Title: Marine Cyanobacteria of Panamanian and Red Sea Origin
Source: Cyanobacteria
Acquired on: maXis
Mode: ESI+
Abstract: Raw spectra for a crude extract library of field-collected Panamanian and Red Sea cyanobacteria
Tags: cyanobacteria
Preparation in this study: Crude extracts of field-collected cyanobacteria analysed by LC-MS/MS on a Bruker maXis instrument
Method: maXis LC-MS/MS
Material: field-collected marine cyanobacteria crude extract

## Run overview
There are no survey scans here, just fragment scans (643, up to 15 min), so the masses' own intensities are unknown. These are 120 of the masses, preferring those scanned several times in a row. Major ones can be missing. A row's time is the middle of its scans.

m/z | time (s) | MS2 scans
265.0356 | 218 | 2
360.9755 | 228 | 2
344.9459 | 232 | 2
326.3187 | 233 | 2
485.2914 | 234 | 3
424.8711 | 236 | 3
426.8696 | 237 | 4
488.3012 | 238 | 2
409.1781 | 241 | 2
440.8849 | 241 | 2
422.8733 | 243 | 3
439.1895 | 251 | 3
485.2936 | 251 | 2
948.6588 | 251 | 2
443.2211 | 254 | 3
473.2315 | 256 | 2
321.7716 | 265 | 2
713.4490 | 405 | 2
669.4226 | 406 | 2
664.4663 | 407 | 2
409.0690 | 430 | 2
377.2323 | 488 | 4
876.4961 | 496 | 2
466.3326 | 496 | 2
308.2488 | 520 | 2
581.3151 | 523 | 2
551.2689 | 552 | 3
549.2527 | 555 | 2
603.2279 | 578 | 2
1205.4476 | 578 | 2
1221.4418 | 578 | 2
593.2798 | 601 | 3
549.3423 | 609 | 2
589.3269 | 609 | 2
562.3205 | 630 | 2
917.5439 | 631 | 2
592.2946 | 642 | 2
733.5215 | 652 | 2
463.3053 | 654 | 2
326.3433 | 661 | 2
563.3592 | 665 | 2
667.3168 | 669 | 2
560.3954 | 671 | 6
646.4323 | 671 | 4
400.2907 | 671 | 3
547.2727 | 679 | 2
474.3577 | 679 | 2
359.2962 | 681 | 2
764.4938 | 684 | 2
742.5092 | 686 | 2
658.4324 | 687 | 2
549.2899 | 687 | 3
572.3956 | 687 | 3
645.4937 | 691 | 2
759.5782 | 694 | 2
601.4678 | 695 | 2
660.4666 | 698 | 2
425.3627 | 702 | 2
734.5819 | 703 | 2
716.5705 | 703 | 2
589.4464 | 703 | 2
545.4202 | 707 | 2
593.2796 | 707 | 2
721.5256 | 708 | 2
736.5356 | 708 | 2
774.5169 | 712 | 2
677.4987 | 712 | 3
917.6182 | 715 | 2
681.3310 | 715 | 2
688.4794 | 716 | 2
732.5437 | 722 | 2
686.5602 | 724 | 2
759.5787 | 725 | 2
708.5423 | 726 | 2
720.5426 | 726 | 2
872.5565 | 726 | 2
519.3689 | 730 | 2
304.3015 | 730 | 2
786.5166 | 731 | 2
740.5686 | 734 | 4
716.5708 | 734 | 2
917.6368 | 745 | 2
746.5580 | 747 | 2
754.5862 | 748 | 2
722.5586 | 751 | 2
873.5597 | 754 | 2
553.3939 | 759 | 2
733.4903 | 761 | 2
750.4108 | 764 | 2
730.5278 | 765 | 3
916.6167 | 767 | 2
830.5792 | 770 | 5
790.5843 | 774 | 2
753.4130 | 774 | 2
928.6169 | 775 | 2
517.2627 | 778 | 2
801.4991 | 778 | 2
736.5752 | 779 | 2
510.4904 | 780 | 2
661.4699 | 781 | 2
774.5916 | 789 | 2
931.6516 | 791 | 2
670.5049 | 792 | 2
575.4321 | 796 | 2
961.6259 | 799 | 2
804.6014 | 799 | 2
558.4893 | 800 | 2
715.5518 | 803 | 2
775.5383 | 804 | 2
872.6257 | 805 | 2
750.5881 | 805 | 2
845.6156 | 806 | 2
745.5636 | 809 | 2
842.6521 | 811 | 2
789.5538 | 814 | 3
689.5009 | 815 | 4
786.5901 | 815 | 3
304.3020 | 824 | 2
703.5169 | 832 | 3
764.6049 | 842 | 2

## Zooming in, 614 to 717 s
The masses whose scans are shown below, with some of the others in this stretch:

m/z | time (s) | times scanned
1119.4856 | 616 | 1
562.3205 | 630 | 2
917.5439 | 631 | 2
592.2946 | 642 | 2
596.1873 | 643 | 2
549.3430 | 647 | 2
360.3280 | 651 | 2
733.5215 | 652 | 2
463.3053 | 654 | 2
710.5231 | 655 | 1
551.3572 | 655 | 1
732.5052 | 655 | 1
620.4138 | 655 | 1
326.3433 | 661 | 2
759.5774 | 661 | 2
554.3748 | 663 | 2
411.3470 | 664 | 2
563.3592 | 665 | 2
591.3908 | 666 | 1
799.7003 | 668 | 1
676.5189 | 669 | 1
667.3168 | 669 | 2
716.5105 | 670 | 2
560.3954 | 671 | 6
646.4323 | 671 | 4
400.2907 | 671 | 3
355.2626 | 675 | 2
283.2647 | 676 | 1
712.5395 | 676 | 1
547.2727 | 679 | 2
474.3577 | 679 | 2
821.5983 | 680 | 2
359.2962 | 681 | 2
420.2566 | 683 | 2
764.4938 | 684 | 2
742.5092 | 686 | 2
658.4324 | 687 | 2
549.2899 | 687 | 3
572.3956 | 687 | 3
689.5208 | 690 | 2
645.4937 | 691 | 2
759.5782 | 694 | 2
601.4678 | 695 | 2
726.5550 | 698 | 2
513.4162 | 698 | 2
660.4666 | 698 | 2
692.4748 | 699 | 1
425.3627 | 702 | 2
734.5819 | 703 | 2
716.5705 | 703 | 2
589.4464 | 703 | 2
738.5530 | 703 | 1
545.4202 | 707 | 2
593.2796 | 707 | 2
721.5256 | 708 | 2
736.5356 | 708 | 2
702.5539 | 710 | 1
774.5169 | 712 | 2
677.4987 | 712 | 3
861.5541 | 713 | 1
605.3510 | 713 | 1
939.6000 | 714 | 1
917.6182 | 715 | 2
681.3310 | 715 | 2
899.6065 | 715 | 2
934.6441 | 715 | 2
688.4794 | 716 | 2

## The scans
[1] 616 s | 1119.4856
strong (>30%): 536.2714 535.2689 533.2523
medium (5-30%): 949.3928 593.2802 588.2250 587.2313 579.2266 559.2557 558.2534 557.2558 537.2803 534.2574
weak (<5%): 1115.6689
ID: Best ion formula, uncertain: C66H64N8NaO8+. Another ion of the same compound would help confirm this. Much of the strong signal is not assigned to this ion.

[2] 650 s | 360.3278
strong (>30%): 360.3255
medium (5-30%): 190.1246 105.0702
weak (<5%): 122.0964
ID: Best ion formula, uncertain: C24H42NO+. (p = 0.84).
Peaks:
  360.3255 precursor
  190.1246 C12H16NO+
  122.0964 C8H12N+
  105.0702 C8H9+

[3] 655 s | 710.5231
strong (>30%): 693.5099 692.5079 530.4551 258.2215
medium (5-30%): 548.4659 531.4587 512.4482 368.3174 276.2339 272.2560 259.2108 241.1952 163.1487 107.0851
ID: C40H72NO9+; most likely C40H71NO9 as [M+H]+. No structure assigned. (p = 0.83).
Peaks:
  692.5079 C40H70NO8+
  548.4659 C34H62NO4+
  530.4551 C34H60NO3+
  512.4482 C34H58NO2+
  368.3174 C22H42NO3+
  276.2339 C18H30NO+
  272.2560 C16H34NO2+
  258.2215 C18H28N+
  241.1952 C18H25+
  163.1487 C12H19+
  107.0851 C8H11+

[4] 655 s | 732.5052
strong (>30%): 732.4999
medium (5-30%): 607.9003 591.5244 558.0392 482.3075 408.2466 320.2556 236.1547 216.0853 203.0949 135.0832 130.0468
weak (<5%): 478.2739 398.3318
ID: Elutes with scan 3, and together they fit one molecule, C40H71NO9, as [M+H]+ there and [M+Na]+ here. So this ion is probably C40H71NNaO9+.
Peaks:
  732.4999 precursor
  478.2739 C24H41NNaO7+
  130.0468 C3H9NNaO3+

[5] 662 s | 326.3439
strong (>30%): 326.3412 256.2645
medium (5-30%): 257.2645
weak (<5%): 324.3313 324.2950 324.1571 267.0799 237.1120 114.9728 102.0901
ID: [M+H]+ of C21H43NO; a weak lead is amylamine-C16:0, CCCCCCCCCCCCCCCC(=O)NCCCCC or something close to it. This scan alone may not settle the call. (p = 0.68).
Structure candidates for C21H43NO [M+H]+, most likely first:
  amylamine-C16:0, CCCCCCCCCCCCCCCC(=O)NCCCCC (24%)
  N-dodecylnonanamide, CCCCCCCCCCCCNC(=O)CCCCCCCC (7%)
  N-(3-methylbutyl)hexadecanamide, CCCCCCCCCCCCCCCC(=O)NCCC(C)C (7%)
  not listed (62%)
Peaks:
  326.3412 precursor
  256.2645 C16H34NO+
  102.0901 C5H12NO+

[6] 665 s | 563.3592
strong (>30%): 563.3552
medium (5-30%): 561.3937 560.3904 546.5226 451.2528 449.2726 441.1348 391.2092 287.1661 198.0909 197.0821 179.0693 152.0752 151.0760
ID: Best ion formula, uncertain: C30H52NaO8+. This scan alone may not settle the call.

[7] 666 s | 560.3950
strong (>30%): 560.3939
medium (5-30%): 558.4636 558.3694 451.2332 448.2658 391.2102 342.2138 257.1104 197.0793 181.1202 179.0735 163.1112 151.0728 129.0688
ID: Best ion formula, uncertain: C31H55NNaO6+. This scan alone may not settle the call. (p = 0.58).
Peaks:
  560.3939 precursor
  448.2658 C23H39NNaO6+
  391.2102 C20H32NaO6+
  181.1202 C9H18NaO2+
  151.0728 C7H12NaO2+

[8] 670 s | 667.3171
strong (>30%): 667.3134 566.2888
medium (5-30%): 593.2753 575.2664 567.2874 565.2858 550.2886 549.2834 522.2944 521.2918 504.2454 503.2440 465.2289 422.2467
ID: C38H43N4O7+; most likely C38H42N4O7 as [M+H]+. No structure assigned. (p = 0.91). Likely class: Tetrapyrroles and derivatives.
Structure candidates for C38H42N4O7 [M+H]+, most likely first:
  C=Cc1c(C)c2cc3nc(c4c5nc(cc6[nH]c(cc1[nH]2)c(C)c6CC)C(C)=C5C(=O)OC4(O)C(=O)OCC)C(CCC(=O)OCC)C3C (44%)
  COC(=O)CCC1=C(C)C2=NC1=CC1=NC(=Cc3[nH]c(c(=C(C)O)c3C)=CC3=NC(=C2)C(CCC(=O)OC)=C3C)C(C)=C1CCC(=O)OC (6%)
  CCOC(=O)CC(O)=c1c(C)c2[nH]c1=CC1=NC(=CC3=NC(=CC4=NC(=C2)C(C)=C4CCC(=O)OC)C(CCC(=O)OC)=C3C)C(C)=C1C (4%)
  not listed (46%)
Peaks:
  667.3134 precursor
  593.2753 C35H37N4O5+
  575.2664 C35H35N4O4+

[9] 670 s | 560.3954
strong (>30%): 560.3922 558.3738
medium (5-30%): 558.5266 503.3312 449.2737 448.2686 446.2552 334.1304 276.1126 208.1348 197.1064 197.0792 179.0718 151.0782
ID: Best ion formula, uncertain: C31H55NNaO6+. This scan alone may not settle the call. (p = 0.54).
Peaks:
  560.3922 precursor
  503.3312 C28H48NaO6+
  448.2686 C23H39NNaO6+
  446.2552 C23H37NNaO6+
  208.1348 C12H18NO2+
  179.0718 C10H11O3+

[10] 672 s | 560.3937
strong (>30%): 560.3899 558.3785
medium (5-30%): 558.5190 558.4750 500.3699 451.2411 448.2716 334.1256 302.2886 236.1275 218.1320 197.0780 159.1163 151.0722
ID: Best ion formula, uncertain: C31H55NNaO6+. This scan alone may not settle the call.

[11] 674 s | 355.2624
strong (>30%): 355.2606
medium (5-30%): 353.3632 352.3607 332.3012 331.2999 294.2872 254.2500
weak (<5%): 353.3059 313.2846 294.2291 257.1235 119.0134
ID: Best ion formula, uncertain: C22H36NaO2+. Another ion of the same compound would help confirm this.

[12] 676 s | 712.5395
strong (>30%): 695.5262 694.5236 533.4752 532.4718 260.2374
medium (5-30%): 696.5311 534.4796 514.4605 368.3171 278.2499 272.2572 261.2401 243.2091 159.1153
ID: A weak lead: HexCer 34:3;O3, C40H73NO9, [M+H]+. (p = 0.54).
Peaks:
  694.5236 C40H72NO8+
  532.4718 C34H62NO3+
  514.4605 C34H60NO2+
  368.3171 C22H42NO3+
  278.2499 C18H32NO+
  272.2572 C16H34NO2+
  260.2374 C18H30N+
  243.2091 C18H27+
  159.1153 C12H15+

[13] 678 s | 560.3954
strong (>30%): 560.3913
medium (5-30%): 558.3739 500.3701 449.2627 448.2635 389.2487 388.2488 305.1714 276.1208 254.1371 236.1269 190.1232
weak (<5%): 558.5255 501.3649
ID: C31H55NNaO6+; most likely C31H55NO6 as [M+Na]+. No structure assigned. This scan alone may not settle the call. (p = 0.72).
Peaks:
  560.3913 precursor
  500.3701 C29H51NNaO4+
  448.2635 C23H39NNaO6+
  388.2488 C21H35NNaO4+
  190.1232 C12H16NO+

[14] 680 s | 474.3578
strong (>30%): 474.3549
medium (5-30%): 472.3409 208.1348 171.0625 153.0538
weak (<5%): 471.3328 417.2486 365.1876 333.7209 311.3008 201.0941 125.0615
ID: Best ion formula, uncertain: C29H48NO4+.

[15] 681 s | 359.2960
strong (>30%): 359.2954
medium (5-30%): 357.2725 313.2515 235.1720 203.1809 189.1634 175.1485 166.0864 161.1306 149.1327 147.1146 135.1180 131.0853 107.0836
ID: Composition C24H39O2+; not identified further. (p = 0.96).
Peaks:
  359.2954 precursor
  313.2515 C22H33O+
  235.1720 C15H23O2+
  203.1809 C15H23+
  189.1634 C14H21+
  175.1485 C13H19+
  161.1306 C12H17+
  149.1327 C11H17+
  135.1180 C10H15+
  131.0853 C10H11+

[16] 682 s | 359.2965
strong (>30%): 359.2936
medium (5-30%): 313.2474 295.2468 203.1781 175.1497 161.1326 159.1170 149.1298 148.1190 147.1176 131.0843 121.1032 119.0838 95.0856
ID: Composition C24H39O2+; not identified further.

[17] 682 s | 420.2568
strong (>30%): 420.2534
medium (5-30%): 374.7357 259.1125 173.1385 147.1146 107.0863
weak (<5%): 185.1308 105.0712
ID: Best ion formula, uncertain: C24H38NO3S+. (p = 0.60).
Peaks:
  420.2534 precursor
  259.1125 C16H19OS+
  185.1308 C14H17+
  107.0863 C8H11+
  105.0712 C8H9+

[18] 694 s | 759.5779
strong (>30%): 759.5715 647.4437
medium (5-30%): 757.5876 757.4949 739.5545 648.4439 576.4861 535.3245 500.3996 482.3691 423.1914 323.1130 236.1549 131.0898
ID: Best ion formula, uncertain: C44H80NaO8+. This scan alone may not settle the call.

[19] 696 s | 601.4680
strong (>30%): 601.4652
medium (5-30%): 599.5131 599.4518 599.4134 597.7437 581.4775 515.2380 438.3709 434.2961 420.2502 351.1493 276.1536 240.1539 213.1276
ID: Best ion formula, uncertain: C32H66NaO8+. Another ion of the same compound would help confirm this.

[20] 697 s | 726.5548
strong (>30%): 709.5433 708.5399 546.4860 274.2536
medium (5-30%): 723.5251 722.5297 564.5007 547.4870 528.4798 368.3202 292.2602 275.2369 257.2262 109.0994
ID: C41H76NO9+; most likely C41H75NO9 as [M+H]+. No structure assigned. (p = 0.75).
Peaks:
  708.5399 C41H74NO8+
  564.5007 C35H66NO4+
  546.4860 C35H64NO3+
  528.4798 C35H62NO2+
  368.3202 C22H42NO3+
  292.2602 C19H34NO+
  275.2369 C19H31O+
  274.2536 C19H32N+
  257.2262 C19H29+
  109.0994 C8H13+

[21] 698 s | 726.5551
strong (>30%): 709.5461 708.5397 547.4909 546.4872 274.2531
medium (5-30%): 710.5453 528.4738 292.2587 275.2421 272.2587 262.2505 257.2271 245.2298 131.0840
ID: C41H76NO9+; most likely C41H75NO9 as [M+H]+. No structure assigned. (p = 0.93). Likely class: Sphingolipids.
Peaks:
  708.5397 C41H74NO8+
  546.4872 C35H64NO3+
  528.4738 C35H62NO2+
  274.2531 C19H32N+
  272.2587 C16H34NO2+
  262.2505 C18H32N+
  257.2271 C19H29+
  131.0840 C10H11+

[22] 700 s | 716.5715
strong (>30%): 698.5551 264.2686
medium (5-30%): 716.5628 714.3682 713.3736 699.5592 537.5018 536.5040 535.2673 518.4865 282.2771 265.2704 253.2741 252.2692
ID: C40H78NO9+; most likely C40H77NO9 as [M+H]+. No structure assigned. (p = 0.95). Likely class: Sphingolipids.
Peaks:
  716.5628 precursor
  698.5551 C40H76NO8+
  537.5018 C38H65O+
  536.5040 C34H66NO3+
  282.2771 C18H36NO+
  264.2686 C18H34N+
  252.2692 C17H34N+

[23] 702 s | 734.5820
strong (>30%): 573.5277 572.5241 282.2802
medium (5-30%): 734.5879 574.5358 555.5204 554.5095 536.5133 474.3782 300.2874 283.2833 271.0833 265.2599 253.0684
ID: C40H80NO10+; most likely C40H79NO10 as [M+H]+. No structure assigned. (p = 0.94). Likely class: Sphingolipids.
Peaks:
  574.5358 C34H72NO5+
  572.5241 C34H70NO5+
  554.5095 C34H68NO4+
  536.5133 C38H66N+
  474.3782 C26H52NO6+
  300.2874 C18H38NO2+
  282.2802 C18H36NO+
  271.0833 C12H15O7+
  253.0684 C12H13O6+

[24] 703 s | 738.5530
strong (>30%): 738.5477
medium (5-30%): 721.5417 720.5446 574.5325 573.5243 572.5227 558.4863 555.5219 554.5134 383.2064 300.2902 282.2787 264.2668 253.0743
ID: Appears at about the same time as scan 22, and the two masses fit one molecule, C40H77NO9, as [M+H]+ there and [M+Na]+ here. Probably HexCer 34:1;O3, C40H77NO9, as [M+Na]+. Another ion of the same compound would help confirm this. (p = 0.75).
Peaks:
  738.5477 precursor
  720.5446 C40H75NNaO8+
  558.4863 C34H65NNaO3+
  554.5134 C34H68NO4+
  300.2902 C18H38NO2+
  282.2787 C18H36NO+

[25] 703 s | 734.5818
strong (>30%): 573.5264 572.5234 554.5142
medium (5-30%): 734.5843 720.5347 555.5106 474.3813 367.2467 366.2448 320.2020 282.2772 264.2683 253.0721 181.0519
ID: C40H80NO10+; most likely C40H79NO10 as [M+H]+. No structure assigned. (p = 0.88).
Peaks:
  734.5843 precursor
  572.5234 C34H70NO5+
  555.5106 C38H67O2+
  554.5142 C34H68NO4+
  474.3813 C26H52NO6+
  367.2467 C21H35O5+
  320.2020 C22H26NO+
  282.2772 C18H36NO+
  264.2683 C18H34N+
  253.0721 C12H13O6+

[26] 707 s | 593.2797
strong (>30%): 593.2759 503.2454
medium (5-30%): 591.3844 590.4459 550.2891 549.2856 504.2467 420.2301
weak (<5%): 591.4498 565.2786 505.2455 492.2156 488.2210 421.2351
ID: Best ion formula, uncertain: C35H37N4O5+. (p = 0.59).
Structure candidates for C35H36N4O5 [M+H]+, most likely first:
  C=Cc1c(C)c2cc3nc(c4c5[nH]c(cc6nc(cc1[nH]2)C(C)=C6CC)c(C)c5C(=O)OC4=O)C(CCC(=O)OCC)C3C (in silico) (10%)
  not listed (90%)
Peaks:
  593.2759 precursor
  565.2786 C34H37N4O4+
  549.2856 C34H37N4O3+
  503.2454 C32H31N4O2+
  492.2156 C32H30NO4+

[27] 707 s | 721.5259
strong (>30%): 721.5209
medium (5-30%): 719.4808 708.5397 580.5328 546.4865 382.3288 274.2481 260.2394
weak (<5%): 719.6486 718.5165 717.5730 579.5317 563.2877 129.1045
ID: Best ion formula, uncertain: C40H74NaO9+. Another ion of the same compound would help confirm this.

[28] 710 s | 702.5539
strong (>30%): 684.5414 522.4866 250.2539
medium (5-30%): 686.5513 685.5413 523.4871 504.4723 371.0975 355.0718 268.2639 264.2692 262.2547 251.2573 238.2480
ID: Probably HexCer 33:1;O3, C39H75NO9, as [M+H]+. (p = 0.74).
Peaks:
  684.5414 C39H74NO8+
  523.4871 C37H63O+
  522.4866 C33H64NO3+
  504.4723 C33H62NO2+
  268.2639 C17H34NO+
  264.2692 C18H34N+
  262.2547 C18H32N+
  250.2539 C17H32N+

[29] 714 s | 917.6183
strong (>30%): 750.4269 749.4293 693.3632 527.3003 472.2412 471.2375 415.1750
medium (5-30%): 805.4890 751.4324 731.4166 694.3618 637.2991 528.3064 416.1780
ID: [M+H]+ of C56H84O10; best candidate, uncertain: CC(C)(C)c1cc(CCC(=O)OCC(CO)(COC(=O)CCc2cc(C(C)(C)C)c(O)c(C(C)(C)C)c2)COC(=O)CCc2cc(C(C)(C)C)c(O)c(C(C)(C)C)c2)cc(C(C)(C)C)c1O. (p = 0.66).
Structure candidates for C56H84O10 [M+H]+, most likely first:
  CC(C)(C)c1cc(CCC(=O)OCC(CO)(COC(=O)CCc2cc(C(C)(C)C)c(O)c(C(C)(C)C)c2)COC(=O)CCc2cc(C(C)(C)C)c(O)c(C(C)(C)C)c2)cc(C(C)(C)C)c1O (66%)
  not listed (34%)
Peaks:
  805.4890 C48H69O10+
  749.4293 C44H61O10+
  731.4166 C44H59O9+
  693.3632 C40H53O10+
  637.2991 C36H45O10+
  527.3003 C31H43O7+
  415.1750 C23H27O7+

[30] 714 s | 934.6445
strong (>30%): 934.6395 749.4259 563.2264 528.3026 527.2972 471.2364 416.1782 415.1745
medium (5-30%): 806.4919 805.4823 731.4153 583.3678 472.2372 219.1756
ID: Appears at about the same time as scan 29, and together they fit one molecule, C56H84O10, as [M+H]+ there and [M+NH4]+ here. [M+NH4]+ of C56H84O10; a weak lead is CC(C)(C)c1cc(CCC(=O)OCC(CO)(COC(=O)CCc2cc(C(C)(C)C)c(O)c(C(C)(C)C)c2)COC(=O)CCc2cc(C(C)(C)C)c(O)c(C(C)(C)C)c2)cc(C(C)(C)C)c1O or something close to it. Another ion of the same compound would help confirm this. (p = 0.51).
Peaks:
  934.6395 precursor
  806.4919 C47H68NO10+
  805.4823 C48H69O10+
  749.4259 C44H61O10+
  583.3678 C35H51O7+
  527.2972 C31H43O7+
  415.1745 C23H27O7+
  219.1756 C15H23O+

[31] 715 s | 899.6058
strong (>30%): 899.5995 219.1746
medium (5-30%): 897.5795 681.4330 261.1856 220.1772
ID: Elutes with scan 29, and together they fit one molecule, C56H84O10, as [M+H]+ there and [M+H-H2O]+ here. So this ion is probably C56H83O9+.
Structure candidates for C56H84O10 [M+H-H2O]+, most likely first:
  CC(C)(C)c1cc(CCC(=O)OCC(CO)(COC(=O)CCc2cc(C(C)(C)C)c(O)c(C(C)(C)C)c2)COC(=O)CCc2cc(C(C)(C)C)c(O)c(C(C)(C)C)c2)cc(C(C)(C)C)c1O (32%)
  not listed (68%)
Peaks:
  899.5995 precursor
  681.4330 C41H61O8+
  261.1856 C17H25O2+
  219.1746 C15H23O+

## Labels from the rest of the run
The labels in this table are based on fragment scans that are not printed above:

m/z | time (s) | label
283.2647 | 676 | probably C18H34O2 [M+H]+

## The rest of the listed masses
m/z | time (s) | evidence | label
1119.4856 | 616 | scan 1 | tentatively C66H64N8NaO8+ (the spectrum may be mixed)
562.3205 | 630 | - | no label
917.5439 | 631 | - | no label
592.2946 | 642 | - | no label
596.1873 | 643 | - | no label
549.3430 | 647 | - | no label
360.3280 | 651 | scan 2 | tentatively C24H42NO+
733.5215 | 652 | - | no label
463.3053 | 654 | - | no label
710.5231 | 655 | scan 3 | probably C40H71NO9 [M+H]+
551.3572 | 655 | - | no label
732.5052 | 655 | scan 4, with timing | probably [M+Na]+ of the molecule that gives 710.5231 (C40H71NO9)
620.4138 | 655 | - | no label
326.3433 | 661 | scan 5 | tentatively amylamine-C16:0 or an isomer, C21H43NO [M+H]+, usually a lab contaminant
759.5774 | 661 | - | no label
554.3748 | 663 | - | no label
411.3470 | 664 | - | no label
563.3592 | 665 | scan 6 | tentatively C30H52NaO8+
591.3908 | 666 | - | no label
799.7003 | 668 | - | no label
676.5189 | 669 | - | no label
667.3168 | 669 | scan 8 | probably C38H42N4O7 [M+H]+
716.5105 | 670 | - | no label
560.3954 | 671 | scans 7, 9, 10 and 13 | probably C31H55NO6 [M+Na]+
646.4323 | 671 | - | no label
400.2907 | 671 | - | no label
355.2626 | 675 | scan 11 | tentatively C22H36NaO2+
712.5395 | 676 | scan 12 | tentatively HexCer 34:3;O3, C40H73NO9 [M+H]+
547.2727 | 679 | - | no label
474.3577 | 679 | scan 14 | tentatively C29H48NO4+
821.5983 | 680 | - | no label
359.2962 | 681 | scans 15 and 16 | C24H39O2+
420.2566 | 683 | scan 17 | tentatively C24H38NO3S+
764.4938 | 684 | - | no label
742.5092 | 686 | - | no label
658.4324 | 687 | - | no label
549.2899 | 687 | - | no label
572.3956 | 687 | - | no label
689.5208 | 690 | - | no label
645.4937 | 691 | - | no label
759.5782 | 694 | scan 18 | tentatively C44H80NaO8+
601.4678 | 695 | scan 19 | tentatively C32H66NaO8+
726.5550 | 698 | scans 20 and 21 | probably C41H75NO9 [M+H]+
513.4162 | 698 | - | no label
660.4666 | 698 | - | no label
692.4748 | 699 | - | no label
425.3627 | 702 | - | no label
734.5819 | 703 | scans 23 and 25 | probably C40H79NO10 [M+H]+
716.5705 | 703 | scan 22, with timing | probably [M+H]+ of the molecule that gives 738.5530 (likely HexCer 34:1;O3)
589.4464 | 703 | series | likely an ethoxylated polymer, one of a series 44.026 Da apart in neutral mass
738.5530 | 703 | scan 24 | likely HexCer 34:1;O3, C40H77NO9 [M+Na]+
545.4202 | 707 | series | likely an ethoxylated polymer, one of a series 44.026 Da apart in neutral mass
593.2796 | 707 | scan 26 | tentatively C35H37N4O5+
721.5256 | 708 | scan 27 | tentatively C40H74NaO9+, in a PEG-type series, so probably a contaminant
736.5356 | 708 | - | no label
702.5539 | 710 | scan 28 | likely HexCer 33:1;O3, C39H75NO9 [M+H]+
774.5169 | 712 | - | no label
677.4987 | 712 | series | likely an ethoxylated polymer, one of a series 44.026 Da apart in neutral mass
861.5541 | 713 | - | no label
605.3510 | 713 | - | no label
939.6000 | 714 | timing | probably [M+Na]+ of the molecule that gives 917.6182 (C56H84O10), usually a lab contaminant
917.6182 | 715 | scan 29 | tentatively CC(C)(C)c1cc(CCC(=O)OCC(CO)(COC(=O)CCc2cc(C(C)(C)C)c(O)c(C(C)(C)C)c2)COC(=O)CCc2cc(C(C)(C)C)c(O)c(C(C)(C)C)c2)cc(C(C)(C)C)c1O, C56H84O10 [M+H]+, usually a lab contaminant
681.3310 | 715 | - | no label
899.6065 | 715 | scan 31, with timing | probably [M+H-H2O]+ of the molecule that gives 917.6182 (C56H84O10), usually a lab contaminant
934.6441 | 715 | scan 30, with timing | probably [M+NH4]+ of the molecule that gives 917.6182 (C56H84O10), usually a lab contaminant
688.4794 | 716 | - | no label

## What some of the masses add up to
- At 655 s, 2 masses probably come from one molecule, C40H71NO9: 710.5231 [M+H]+ and 732.5052 [M+Na]+.
- At 703 s, 2 masses probably come from one molecule, likely HexCer 34:1;O3 (C40H77NO9): 738.5530 [M+Na]+ and 716.5705 [M+H]+.
- At 715 s, 4 masses probably come from one molecule, tentatively CC(C)(C)c1cc(CCC(=O)OCC(CO)(COC(=O)CCc2cc(C(C)(C)C)c(O)c(C(C)(C)C)c2)COC(=O)CCc2cc(C(C)(C)C)c(O)c(C(C)(C)C)c2)cc(C(C)(C)C)c1O (C56H84O10), usually a lab contaminant: 917.6182 [M+H]+, 939.6000 [M+Na]+, 934.6441 [M+NH4]+ and 899.6065 [M+H-H2O]+.